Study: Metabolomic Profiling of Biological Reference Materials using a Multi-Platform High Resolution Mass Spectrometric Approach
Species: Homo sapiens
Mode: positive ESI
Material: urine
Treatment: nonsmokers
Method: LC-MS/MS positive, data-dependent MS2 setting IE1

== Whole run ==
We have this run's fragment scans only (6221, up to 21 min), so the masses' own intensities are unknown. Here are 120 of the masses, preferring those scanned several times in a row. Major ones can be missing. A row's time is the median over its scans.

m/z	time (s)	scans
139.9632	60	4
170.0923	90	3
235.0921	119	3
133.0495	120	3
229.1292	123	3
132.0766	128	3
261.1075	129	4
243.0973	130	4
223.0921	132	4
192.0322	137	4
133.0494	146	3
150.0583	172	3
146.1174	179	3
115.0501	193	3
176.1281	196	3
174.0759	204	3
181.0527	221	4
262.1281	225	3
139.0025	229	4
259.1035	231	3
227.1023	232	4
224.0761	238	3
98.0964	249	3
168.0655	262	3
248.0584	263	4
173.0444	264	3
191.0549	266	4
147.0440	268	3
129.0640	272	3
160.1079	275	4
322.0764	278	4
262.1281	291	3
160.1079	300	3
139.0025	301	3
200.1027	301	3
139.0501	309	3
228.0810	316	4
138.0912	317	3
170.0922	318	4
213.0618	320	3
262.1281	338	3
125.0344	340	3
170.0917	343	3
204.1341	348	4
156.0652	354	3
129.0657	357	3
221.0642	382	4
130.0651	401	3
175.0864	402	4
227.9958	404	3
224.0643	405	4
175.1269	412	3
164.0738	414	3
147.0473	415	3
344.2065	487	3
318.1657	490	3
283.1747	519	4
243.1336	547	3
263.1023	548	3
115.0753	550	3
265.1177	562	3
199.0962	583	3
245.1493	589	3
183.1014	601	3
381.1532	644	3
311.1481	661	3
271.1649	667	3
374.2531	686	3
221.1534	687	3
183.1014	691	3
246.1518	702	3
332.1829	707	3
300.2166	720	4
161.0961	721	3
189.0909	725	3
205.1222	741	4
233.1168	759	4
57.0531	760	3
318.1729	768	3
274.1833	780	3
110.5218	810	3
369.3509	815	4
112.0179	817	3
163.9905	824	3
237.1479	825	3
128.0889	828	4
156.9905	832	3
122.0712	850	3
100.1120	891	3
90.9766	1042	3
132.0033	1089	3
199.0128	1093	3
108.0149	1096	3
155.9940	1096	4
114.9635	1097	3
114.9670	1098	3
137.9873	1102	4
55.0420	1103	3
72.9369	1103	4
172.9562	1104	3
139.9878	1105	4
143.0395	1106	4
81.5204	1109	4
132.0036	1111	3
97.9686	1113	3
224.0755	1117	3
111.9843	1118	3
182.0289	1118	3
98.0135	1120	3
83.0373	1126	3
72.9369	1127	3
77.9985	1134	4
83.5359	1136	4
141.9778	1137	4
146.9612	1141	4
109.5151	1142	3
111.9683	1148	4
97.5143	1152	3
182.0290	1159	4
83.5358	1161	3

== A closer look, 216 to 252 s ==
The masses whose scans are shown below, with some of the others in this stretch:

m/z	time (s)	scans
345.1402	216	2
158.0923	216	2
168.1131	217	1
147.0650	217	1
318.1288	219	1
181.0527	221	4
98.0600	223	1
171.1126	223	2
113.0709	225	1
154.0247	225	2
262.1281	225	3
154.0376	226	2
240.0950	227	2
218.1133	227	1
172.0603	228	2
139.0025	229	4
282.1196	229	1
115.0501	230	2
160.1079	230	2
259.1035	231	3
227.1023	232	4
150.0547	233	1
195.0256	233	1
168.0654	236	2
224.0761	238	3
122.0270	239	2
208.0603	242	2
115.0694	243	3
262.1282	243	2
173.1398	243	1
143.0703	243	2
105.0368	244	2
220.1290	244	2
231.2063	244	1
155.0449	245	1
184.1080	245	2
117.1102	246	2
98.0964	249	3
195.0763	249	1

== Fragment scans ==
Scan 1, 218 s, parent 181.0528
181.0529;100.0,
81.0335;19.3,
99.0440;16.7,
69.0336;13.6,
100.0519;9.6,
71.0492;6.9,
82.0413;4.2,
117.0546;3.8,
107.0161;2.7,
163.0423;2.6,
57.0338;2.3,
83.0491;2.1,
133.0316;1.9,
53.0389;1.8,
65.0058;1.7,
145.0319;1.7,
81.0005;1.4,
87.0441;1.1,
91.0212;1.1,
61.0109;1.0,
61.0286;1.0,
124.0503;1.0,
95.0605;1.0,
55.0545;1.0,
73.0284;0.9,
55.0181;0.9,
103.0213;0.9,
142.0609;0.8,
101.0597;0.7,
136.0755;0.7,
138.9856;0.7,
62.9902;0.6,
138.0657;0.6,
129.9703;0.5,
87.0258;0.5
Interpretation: Composition C6H13O4S+; not identified further. Estimated probability 0.94.
Peak formulas, by exact mass:
53.0389 C4H5+
55.0181 C3H3O+
55.0545 C4H7+ loss of C2H6O4S
57.0338 C3H5O+ loss of C3H8O3S
61.0109 C2H5S+ loss of C4H8O4
61.0286 C2H5O2+ loss of C4H8O2S
65.0058 CH5OS+ loss of C5H8O3
69.0336 C4H5O+
71.0492 C4H7O+ loss of C2H6O3S
73.0284 C3H5O2+ loss of C3H8O2S
81.0005 CH5O2S+ loss of C5H8O2
81.0335 C5H5O+
83.0491 C5H7O+
87.0441 C4H7O2+ loss of C2H6O2S
91.0212 C3H7OS+ loss of C3H6O3
99.0440 C5H7O2+
103.0213 C4H7OS+ loss of C2H6O3
107.0161 C3H7O2S+ loss of C3H6O2
117.0546 C5H9O3+ loss of CH4OS
133.0316 C5H9O2S+ loss of CH4O2
145.0319 C6H9O2S+ loss of 2 H2O
163.0423 C6H11O3S+ loss of H2O
181.0529 C6H13O4S+ precursor

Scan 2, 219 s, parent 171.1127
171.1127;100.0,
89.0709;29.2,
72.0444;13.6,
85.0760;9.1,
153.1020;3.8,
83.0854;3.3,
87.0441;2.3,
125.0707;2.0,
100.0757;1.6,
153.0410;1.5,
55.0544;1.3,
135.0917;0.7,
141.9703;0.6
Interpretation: Composition C8H15N2O2+; not identified further. Estimated probability 1.00.
Peak formulas, by exact mass:
55.0544 C4H7+ loss of C4H8N2O2
72.0444 C3H6NO+ loss of C5H9NO
83.0854 C6H11+ loss of C2H4N2O2
85.0760 C4H9N2+ loss of C4H6O2
87.0441 C4H7O2+ loss of C4H8N2
89.0709 C3H9N2O+ loss of C5H6O
100.0757 C5H10NO+ loss of C3H5NO
125.0707 C6H9N2O+ loss of C2H6O
153.1020 C8H13N2O+ loss of H2O
171.1127 C8H15N2O2+ precursor

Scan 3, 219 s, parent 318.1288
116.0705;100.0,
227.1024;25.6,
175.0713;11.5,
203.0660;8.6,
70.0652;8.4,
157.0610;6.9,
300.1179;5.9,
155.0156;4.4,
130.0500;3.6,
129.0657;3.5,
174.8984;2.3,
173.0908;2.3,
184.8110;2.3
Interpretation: Ion C12H20N3O7+, likely [M+H]+ of C12H19N3O7; structure open. Estimated probability 0.98.
Peak formulas, by exact mass:
70.0652 C4H8N+
116.0705 C5H10NO2+
157.0610 C6H9N2O3+ loss of C6H11NO4
175.0713 C6H11N2O4+ loss of C6H9NO3
203.0660 C7H11N2O5+ loss of C5H9NO2
227.1024 C10H15N2O4+ loss of C2H5NO3
300.1179 C12H18N3O6+ loss of H2O

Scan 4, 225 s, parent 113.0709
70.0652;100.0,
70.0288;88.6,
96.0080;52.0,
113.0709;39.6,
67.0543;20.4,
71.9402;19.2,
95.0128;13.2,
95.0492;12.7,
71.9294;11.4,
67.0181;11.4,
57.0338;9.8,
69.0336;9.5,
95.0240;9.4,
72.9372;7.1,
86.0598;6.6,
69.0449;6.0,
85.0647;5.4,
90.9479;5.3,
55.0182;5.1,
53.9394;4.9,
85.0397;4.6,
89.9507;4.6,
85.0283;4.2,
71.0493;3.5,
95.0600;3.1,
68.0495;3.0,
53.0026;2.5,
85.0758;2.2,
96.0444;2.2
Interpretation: Composition C5H9N2O+; not identified further. Possibly formed in the source. Estimated probability 0.99.
Peak formulas, by exact mass:
55.0182 C3H3O+ loss of C2H6N2
57.0338 C3H5O+ loss of C2H4N2
67.0181 C4H3O+ loss of CH6N2
69.0336 C4H5O+ loss of CH4N2
69.0449 C3H5N2+ loss of C2H4O
70.0288 C3H4NO+ loss of C2H5N
70.0652 C4H8N+ loss of HNCO
85.0397 C3H5N2O+ loss of C2H4
86.0598 C4H8NO+ loss of HCN
113.0709 C5H9N2O+ precursor

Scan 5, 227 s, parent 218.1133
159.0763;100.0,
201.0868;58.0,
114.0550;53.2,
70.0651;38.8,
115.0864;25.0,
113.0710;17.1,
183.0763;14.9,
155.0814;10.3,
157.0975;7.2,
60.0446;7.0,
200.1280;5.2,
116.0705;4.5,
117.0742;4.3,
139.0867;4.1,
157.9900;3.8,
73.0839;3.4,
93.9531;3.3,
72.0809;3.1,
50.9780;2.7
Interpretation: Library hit: Acetylcitrulline; C8H15N3O4; [M+H]+; CC(=O)NC(CCCNC(N)=O)C(=O)O. Compound class: Organic acids and derivatives / Carboxylic acids and derivatives.
Peak formulas, by exact mass:
60.0446 C2H6NO+ loss of C6H10N2O3
70.0651 C4H8N+ loss of C4H8N2O4
113.0710 C5H9N2O+ loss of C3H7NO3
114.0550 C5H8NO2+ loss of C3H8N2O2
115.0864 C5H11N2O+ loss of C3H5NO3
139.0867 C7H11N2O+ loss of CH5NO3
155.0814 C7H11N2O2+ loss of CH5NO2
157.0975 C7H13N2O2+ loss of CH3NO2
159.0763 C6H11N2O3+ (piece *C(CCCNC(N)=O)C(=O)O)
183.0763 C8H11N2O3+ loss of H2O + NH3
201.0868 C8H13N2O4+ loss of NH3

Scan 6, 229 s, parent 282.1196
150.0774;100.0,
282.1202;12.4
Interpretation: Composition C11H16N5O4+; not identified further. Estimated probability 0.92.
Peak formulas, by exact mass:
150.0774 C6H8N5+ loss of C5H8O4
282.1202 C11H16N5O4+ precursor

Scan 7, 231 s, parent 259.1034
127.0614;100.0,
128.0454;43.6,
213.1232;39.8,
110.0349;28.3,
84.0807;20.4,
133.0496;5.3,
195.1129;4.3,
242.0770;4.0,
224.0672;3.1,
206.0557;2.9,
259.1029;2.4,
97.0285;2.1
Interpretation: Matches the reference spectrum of Acadesine. Formula C9H14N4O5, ion [M+H]+, structure c1(C(=N)O)ncn(C2OC(CO)C(O)C2O)c1N. (Nucleosides, nucleotides, and analogues / Imidazole ribonucleosides and ribonucleotides).
Peak formulas, by exact mass:
97.0285 C5H5O2+ loss of C4H10N4O3
110.0349 C4H4N3O+ loss of C5H11NO4
127.0614 C4H7N4O+ (piece *n1cnc(C(=N)O)c1N)
128.0454 C4H6N3O2+ loss of C5H9NO3
133.0496 C5H9O4+ (piece *C1OC(CO)C(O)C1O)
206.0557 C9H8N3O3+ loss of 2 H2O + NH3
224.0672 C9H10N3O4+ loss of H2O + NH3
242.0770 C9H12N3O5+ loss of NH3
259.1029 C9H15N4O5+ precursor

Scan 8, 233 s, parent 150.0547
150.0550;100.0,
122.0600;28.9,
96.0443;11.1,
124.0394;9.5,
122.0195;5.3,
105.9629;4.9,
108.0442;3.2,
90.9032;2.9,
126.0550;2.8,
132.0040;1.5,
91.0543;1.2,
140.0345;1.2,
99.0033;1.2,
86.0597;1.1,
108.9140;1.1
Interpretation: Composition C8H8NO2+; not identified further. Estimated probability 1.00.
Peak formulas, by exact mass:
91.0543 C7H7+ loss of CHNO2
96.0443 C5H6NO+ loss of C3H2O
108.0442 C6H6NO+ loss of C2H2O
122.0600 C7H8NO+ loss of CO
124.0394 C6H6NO2+ loss of C2H2
150.0550 C8H8NO2+ precursor

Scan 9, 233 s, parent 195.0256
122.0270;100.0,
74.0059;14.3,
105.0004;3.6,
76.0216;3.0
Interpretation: Ion C5H11N2O2S2+, likely [M+H]+ of C5H10N2O2S2; structure open. Estimated probability 0.99. Class: Carboxylic acids and derivatives.
Possible structures for C5H10N2O2S2 [M+H]+ (probability):
2-amino-3-(methylcarbamothioylsulfanyl)propanoic acid, CNC(=S)SCC(N)C(=O)O: 0.36
CNC(=S)NC(CS)C(=O)O (in silico): 0.06
something else: 0.58
Peak formulas, by exact mass:
74.0059 C2H4NS+ loss of C3H7NO2S
122.0270 C3H8NO2S+ loss of C2H3NS

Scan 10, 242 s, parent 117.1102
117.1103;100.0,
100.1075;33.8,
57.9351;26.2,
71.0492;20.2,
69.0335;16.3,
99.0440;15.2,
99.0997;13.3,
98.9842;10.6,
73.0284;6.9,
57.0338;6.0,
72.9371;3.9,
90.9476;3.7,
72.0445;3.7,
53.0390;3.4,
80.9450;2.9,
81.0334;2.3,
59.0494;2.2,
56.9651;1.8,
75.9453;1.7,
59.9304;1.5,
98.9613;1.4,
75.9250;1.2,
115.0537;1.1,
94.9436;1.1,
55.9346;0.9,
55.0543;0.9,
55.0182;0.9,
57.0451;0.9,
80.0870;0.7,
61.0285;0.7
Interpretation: Tentative composition C6H14NO+. What was isolated is the M+1 isotope of that ion.

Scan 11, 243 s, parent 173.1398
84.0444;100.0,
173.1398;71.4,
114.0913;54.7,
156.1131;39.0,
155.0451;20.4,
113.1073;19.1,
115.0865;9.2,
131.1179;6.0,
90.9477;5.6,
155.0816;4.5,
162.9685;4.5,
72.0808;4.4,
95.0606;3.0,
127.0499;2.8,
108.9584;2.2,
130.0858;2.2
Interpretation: Tentatively Acetylagmatine, CC(=O)NCCCCNC(=N)N or a related isomer (C7H16N4O, [M+H]+). Estimated probability 0.59. Class: Carboxylic acids and derivatives.
Possible structures for C7H16N4O [M+H]+ (probability):
Acetylagmatine, CC(=O)NCCCCNC(=N)N: 0.44
something else: 0.56
Peak formulas, by exact mass:
72.0808 C4H10N+ loss of C3H7N3O
84.0444 C4H6NO+ loss of C3H11N3
113.1073 C6H13N2+ loss of CH4N2O
114.0913 C6H12NO+ loss of CH5N3
115.0865 C5H11N2O+ loss of C2H6N2
131.1179 C6H15N2O+ loss of CH2N2
156.1131 C7H14N3O+ loss of NH3
173.1398 C7H17N4O+ precursor

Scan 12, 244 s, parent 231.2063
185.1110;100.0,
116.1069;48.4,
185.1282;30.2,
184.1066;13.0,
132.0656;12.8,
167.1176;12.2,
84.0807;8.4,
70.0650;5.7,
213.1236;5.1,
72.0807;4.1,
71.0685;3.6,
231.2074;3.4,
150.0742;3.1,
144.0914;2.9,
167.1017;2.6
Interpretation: Tentative composition C12H27N2O2+. Another ion of the same compound would help confirm this.

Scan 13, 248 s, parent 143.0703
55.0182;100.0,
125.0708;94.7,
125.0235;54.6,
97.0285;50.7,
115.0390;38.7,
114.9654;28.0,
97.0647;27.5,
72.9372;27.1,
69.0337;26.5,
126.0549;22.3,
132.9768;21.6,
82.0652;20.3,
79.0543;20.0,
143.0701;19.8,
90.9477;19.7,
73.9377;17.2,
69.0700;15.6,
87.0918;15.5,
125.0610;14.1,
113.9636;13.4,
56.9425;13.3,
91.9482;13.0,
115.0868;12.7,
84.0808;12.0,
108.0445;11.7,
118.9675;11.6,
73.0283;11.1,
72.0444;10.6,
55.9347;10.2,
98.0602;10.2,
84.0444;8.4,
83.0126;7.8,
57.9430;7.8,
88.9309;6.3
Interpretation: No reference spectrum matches. No formula scored well. Mass differences fit C2H4 to 115.0390, CH2O2 to 97.0647, C2H6O to 97.0285, CH2O2 + H2O to 79.0543. Fragments with one fitting formula: 115.0390 C5H7O3+, 98.0602 C5H8NO+, 97.0647 C6H9O+, 97.0285 C5H5O2+, 84.0444 C4H6NO+, 83.0126 C4H3O2+, 82.0652 C5H8N+, 79.0543 C6H7+, 73.0283 C3H5O2+, 72.0444 C3H6NO+, 69.0700 C5H9+, 69.0337 C4H5O+, 55.0182 C3H3O+.

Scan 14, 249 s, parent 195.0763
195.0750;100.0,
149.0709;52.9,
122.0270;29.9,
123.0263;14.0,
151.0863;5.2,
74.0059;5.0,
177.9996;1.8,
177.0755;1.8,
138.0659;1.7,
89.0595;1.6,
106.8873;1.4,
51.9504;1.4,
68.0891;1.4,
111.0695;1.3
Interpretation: Ion C9H11N2O3+, likely [M+H]+ of C9H10N2O3; structure open. Estimated probability 0.71. Class: Carboxylic acids and derivatives.
Possible structures for C9H10N2O3 [M+H]+ (probability):
2-[(2-methylpyridine-4-carbonyl)amino]acetic acid, Cc1cc(C(=O)NCC(=O)O)ccn1: 0.20
2-[(6-methylpyridine-3-carbonyl)amino]acetic acid, Cc1ccc(C(=O)NCC(=O)O)cn1 (in silico): 0.06
2-[(5-methylpyridine-3-carbonyl)amino]acetic acid, Cc1cncc(C(=O)NCC(=O)O)c1: 0.04
something else: 0.70
Peak formulas, by exact mass:
149.0709 C8H9N2O+ loss of CH2O2
151.0863 C8H11N2O+ loss of CO2
195.0750 C9H11N2O3+ precursor

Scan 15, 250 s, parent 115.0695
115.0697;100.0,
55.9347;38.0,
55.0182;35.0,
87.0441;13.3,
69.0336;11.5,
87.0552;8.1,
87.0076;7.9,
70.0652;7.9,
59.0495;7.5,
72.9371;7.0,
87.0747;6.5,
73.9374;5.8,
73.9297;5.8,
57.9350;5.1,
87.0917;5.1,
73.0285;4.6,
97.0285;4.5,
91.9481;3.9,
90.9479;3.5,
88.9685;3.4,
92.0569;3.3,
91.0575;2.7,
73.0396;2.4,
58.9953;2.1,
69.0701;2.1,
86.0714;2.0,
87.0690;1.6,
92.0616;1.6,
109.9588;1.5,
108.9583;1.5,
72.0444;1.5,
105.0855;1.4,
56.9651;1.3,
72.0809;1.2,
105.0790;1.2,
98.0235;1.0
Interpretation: Composition C4H8N3O+; not identified further. What was isolated is the M+1 isotope of that ion.

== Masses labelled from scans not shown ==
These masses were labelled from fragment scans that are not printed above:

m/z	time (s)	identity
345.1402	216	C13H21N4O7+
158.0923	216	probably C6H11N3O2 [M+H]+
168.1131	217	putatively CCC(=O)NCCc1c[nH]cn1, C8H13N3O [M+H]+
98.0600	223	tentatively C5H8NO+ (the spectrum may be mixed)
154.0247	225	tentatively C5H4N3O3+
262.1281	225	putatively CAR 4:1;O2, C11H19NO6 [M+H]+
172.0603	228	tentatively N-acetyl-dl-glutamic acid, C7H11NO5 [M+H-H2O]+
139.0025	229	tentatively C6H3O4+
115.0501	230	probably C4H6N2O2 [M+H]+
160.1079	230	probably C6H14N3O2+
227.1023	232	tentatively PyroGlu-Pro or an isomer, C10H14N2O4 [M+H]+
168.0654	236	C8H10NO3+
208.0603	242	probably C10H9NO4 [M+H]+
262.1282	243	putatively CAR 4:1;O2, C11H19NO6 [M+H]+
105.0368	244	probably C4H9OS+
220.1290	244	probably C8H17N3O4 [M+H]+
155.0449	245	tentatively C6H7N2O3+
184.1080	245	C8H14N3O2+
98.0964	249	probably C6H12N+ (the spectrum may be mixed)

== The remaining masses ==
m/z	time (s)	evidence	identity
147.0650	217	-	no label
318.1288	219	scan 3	probably C12H19N3O7 [M+H]+
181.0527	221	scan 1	C6H13O4S+
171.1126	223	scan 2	C8H15N2O2+
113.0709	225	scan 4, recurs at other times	C5H9N2O+ (perhaps background, or a peak's tail)
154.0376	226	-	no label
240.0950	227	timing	probably [M+Na]+ of the molecule that gives 218.1133 (putatively Acetylcitrulline)
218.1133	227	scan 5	putatively Acetylcitrulline, C8H15N3O4 [M+H]+
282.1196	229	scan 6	C11H16N5O4+
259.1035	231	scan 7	putatively Acadesine, C9H14N4O5 [M+H]+
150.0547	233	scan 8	C8H8NO2+
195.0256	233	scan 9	probably C5H10N2O2S2 [M+H]+
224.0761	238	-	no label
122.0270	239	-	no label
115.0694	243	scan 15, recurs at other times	perhaps an isotope peak of C4H8N3O+ (perhaps background, or a peak's tail)
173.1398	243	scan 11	tentatively Acetylagmatine or an isomer, C7H16N4O [M+H]+
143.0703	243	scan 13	no label
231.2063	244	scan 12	tentatively C12H27N2O2+
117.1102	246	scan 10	perhaps an isotope peak of C6H14NO+
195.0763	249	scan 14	probably C9H10N2O3 [M+H]+

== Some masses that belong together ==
- At 227 s, 2 masses probably come from one molecule, putatively Acetylcitrulline (C8H15N3O4): 218.1133 [M+H]+ and 240.0950 [M+Na]+.